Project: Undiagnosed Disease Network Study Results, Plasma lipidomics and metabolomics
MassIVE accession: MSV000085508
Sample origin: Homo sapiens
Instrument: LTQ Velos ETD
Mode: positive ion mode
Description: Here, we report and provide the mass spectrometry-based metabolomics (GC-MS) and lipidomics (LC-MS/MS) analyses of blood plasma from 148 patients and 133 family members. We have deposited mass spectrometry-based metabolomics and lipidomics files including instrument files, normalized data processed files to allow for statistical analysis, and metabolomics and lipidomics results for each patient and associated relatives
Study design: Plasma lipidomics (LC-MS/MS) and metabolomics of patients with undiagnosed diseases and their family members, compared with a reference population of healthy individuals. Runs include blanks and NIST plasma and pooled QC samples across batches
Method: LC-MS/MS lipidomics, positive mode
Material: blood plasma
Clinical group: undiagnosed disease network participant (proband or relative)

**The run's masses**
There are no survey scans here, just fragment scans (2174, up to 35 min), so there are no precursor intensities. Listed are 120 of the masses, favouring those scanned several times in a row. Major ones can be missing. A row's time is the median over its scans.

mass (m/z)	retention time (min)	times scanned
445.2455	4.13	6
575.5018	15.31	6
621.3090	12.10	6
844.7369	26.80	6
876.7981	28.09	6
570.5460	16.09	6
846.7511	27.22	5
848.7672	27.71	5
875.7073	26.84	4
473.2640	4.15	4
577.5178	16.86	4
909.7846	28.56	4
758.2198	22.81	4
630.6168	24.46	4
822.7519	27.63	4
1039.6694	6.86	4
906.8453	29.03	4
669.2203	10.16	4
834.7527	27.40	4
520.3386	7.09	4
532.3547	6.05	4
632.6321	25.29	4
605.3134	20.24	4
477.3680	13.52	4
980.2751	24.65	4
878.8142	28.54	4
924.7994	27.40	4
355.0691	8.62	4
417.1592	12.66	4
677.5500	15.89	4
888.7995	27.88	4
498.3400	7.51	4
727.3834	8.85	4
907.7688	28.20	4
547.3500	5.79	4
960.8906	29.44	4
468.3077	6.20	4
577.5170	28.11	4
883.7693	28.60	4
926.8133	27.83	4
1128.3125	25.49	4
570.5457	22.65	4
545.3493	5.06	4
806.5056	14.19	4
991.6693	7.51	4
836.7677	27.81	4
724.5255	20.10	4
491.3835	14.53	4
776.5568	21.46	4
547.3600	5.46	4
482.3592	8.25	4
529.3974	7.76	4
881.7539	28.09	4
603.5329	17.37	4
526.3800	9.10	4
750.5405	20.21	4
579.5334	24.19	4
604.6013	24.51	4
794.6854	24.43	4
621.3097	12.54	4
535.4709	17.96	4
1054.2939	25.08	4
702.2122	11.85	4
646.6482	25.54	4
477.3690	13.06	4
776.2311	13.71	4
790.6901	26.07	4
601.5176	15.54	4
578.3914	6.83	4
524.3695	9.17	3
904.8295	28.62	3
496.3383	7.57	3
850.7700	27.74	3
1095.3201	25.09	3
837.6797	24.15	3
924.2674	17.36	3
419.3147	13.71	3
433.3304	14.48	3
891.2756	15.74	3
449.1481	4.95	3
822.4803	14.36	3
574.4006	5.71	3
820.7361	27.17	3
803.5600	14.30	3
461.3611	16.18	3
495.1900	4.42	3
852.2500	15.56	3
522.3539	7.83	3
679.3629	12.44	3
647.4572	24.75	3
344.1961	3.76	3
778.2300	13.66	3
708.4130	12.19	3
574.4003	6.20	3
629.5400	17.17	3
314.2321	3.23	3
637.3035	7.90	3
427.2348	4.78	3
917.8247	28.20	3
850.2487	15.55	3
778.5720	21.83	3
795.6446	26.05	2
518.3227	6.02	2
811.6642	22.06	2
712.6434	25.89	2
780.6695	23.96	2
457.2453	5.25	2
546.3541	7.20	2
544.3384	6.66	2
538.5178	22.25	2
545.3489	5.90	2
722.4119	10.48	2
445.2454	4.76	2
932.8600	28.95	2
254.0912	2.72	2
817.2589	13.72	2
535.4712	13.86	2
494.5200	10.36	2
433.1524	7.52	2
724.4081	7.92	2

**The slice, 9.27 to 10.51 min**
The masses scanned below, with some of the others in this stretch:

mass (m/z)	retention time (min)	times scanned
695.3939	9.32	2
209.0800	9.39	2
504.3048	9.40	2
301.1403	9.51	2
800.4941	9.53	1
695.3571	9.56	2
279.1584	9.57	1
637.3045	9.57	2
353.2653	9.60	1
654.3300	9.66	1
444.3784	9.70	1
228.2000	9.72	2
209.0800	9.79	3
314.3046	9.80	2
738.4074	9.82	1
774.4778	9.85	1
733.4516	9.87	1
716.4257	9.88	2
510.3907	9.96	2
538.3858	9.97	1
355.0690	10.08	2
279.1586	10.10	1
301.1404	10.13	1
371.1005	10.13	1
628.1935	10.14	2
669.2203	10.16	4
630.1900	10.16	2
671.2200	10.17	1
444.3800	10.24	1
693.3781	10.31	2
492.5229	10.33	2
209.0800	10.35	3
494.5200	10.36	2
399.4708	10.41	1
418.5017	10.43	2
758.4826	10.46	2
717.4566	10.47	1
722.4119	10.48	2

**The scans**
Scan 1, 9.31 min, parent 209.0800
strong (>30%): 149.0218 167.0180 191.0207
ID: Tentative composition C11H13O4+. Some main peaks are unassigned, so the spectrum may be mixed.

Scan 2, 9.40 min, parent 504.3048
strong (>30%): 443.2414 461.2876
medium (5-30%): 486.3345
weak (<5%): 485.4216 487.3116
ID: Probably LPE 18:0, C23H48NO7P, as [M+Na]+. A better scan would help confirm this.

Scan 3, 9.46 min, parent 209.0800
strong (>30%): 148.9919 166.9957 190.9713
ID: Tentative composition C11H13O4+. A better scan would help confirm this. Some main peaks are unassigned, so the spectrum may be mixed.

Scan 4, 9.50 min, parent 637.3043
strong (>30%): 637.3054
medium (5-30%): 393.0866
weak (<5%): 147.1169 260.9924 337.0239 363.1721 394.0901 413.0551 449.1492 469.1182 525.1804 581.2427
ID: Mass differences fit C4H8 to 581.2427. Fragments with one fitting formula: 147.1169 C11H15+. No formula scored well. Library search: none.

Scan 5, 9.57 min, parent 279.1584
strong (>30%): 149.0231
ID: Tentatively Dibutyl phthalate, CCCCOC(=O)c1ccccc1C(=O)OCCCC or a related isomer (C16H22O4, [M+H]+).

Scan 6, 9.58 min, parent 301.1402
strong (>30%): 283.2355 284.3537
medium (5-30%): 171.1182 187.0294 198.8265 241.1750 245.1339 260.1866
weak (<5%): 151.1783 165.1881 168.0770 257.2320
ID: Tentative composition C16H22NaO4+. A better scan would help confirm this.

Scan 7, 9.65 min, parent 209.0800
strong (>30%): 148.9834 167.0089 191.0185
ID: Tentative composition C11H13O4+. A better scan would help confirm this. Some main peaks are unassigned, so the spectrum may be mixed.

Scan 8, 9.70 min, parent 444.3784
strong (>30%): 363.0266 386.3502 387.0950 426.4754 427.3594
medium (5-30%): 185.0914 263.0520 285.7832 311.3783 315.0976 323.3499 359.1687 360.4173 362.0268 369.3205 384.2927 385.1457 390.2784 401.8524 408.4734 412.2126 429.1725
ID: Tentative composition C24H50N3O4+. A better scan would help confirm this. Some main peaks are unassigned, so the spectrum may be mixed.

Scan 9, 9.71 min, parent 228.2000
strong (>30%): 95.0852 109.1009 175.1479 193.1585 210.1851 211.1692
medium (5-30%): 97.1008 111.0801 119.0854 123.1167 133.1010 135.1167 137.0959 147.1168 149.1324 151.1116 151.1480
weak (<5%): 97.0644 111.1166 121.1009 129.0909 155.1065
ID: No formula scored well. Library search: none.

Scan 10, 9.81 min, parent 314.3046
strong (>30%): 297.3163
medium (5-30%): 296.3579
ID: Ion formula C19H40NO2+; adduct and structure open. Some main peaks are unassigned, so the spectrum may be mixed.

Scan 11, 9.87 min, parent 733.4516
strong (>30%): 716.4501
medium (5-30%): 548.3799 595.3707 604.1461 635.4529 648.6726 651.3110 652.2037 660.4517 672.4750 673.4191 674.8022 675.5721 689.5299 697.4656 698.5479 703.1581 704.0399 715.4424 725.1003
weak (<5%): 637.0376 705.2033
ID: Mass differences fit H2O to 715.4424. Ranked ion formulas (unconfirmed): C42H61N4O7+ 0.15. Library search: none.

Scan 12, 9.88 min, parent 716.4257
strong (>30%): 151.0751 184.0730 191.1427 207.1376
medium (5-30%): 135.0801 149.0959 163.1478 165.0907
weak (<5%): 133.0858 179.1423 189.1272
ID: Fragments with one fitting formula: 163.1478 C12H19+, 149.0959 C10H13O+, 135.0801 C9H11O+. Ranked ion formulas (unconfirmed): C40H63NO8P+ 0.25. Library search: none.

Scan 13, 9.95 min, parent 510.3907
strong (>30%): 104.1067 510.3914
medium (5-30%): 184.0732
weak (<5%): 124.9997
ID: Probably LPC O-18:0, C26H56NO6P, as [M+H]+.

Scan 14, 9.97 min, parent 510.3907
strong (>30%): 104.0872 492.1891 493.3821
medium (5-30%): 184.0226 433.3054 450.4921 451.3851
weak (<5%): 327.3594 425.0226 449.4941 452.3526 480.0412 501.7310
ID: Tentative composition C26H57NO6P+. Some main peaks are unassigned, so the spectrum may be mixed.

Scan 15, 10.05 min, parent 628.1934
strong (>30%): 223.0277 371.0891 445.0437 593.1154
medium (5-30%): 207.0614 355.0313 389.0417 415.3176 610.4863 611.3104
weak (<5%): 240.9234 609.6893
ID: Likely siloxane background ion. A better scan would help confirm this.

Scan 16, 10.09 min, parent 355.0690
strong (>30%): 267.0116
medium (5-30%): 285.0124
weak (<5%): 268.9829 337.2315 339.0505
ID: Likely siloxane background ion. A better scan would help confirm this.

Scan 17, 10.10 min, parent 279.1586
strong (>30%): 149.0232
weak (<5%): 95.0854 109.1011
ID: Tentatively Dibutyl phthalate, CCCCOC(=O)c1ccccc1C(=O)OCCCC or a related isomer (C16H22O4, [M+H]+). Class: Benzene and substituted derivatives.

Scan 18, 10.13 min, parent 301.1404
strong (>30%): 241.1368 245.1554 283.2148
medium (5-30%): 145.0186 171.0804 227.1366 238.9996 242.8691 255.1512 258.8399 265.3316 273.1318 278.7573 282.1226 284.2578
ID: Ion formula C16H22NaO4+; adduct and structure open. Another ion of the same compound would help confirm this.

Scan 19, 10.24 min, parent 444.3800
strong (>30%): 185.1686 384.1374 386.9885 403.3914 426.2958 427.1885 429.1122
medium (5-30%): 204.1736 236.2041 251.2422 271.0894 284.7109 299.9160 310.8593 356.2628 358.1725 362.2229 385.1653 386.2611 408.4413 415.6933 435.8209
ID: Likely siloxane background ion. A better scan would help confirm this.

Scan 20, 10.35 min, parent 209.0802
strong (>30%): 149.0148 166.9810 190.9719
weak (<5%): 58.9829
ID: Tentative composition C11H13O4+. Some main peaks are unassigned, so the spectrum may be mixed.

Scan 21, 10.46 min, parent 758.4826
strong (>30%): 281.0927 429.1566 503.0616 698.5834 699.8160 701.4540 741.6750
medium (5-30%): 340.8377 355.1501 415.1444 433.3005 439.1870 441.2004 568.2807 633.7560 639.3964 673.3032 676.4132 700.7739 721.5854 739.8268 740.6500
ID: Tentative composition C44H64N5O6+. Another ion of the same compound would help confirm this.

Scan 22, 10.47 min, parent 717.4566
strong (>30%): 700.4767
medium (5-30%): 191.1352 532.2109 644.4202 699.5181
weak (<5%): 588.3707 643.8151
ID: Tentative composition C42H61N4O6+. A better scan would help confirm this. Some main peaks are unassigned, so the spectrum may be mixed.

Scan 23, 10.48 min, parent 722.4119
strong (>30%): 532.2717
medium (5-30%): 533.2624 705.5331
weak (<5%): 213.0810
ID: Tentative composition C42H57N3NaO6+. A better scan would help confirm this.

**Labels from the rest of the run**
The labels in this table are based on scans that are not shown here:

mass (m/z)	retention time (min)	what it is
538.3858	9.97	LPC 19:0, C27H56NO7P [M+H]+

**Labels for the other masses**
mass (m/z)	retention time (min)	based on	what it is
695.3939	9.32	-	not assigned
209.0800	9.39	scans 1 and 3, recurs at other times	tentatively C11H13O4+ (the spectrum may be mixed) (perhaps background, or a peak's tail)
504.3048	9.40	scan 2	likely LPE 18:0, C23H48NO7P [M+Na]+
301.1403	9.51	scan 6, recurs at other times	tentatively C16H22NaO4+ (perhaps background, or a peak's tail)
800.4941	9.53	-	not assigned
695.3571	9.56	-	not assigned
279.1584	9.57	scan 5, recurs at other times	tentatively Dibutyl phthalate or an isomer, C16H22O4 [M+H]+, usually a lab contaminant (perhaps background, or a peak's tail)
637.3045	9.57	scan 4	not assigned
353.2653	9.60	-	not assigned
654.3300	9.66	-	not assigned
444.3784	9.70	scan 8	tentatively C24H50N3O4+ (the spectrum may be mixed)
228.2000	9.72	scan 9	not assigned
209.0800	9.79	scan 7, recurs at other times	tentatively C11H13O4+ (the spectrum may be mixed) (perhaps background, or a peak's tail)
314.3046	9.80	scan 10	probably C19H40NO2+ (the spectrum may be mixed)
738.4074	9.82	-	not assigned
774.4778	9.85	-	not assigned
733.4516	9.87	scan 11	not assigned
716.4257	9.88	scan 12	not assigned
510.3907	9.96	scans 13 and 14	likely LPC O-18:0, C26H56NO6P [M+H]+
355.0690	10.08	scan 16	probably a siloxane background ion
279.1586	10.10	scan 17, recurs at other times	tentatively Dibutyl phthalate or an isomer, C16H22O4 [M+H]+, usually a lab contaminant (perhaps background, or a peak's tail)
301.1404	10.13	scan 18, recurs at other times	probably C16H22NaO4+ (perhaps background, or a peak's tail)
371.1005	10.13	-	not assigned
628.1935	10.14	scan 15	probably a siloxane background ion
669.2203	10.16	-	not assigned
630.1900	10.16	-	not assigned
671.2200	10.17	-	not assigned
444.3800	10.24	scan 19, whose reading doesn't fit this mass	not assigned
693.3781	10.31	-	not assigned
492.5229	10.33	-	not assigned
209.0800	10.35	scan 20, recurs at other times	tentatively C11H13O4+ (the spectrum may be mixed) (perhaps background, or a peak's tail)
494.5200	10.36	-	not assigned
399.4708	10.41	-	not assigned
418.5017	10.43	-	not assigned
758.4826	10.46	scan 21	tentatively C44H64N5O6+
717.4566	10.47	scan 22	tentatively C42H61N4O6+ (the spectrum may be mixed)
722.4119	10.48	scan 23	tentatively C42H57N3NaO6+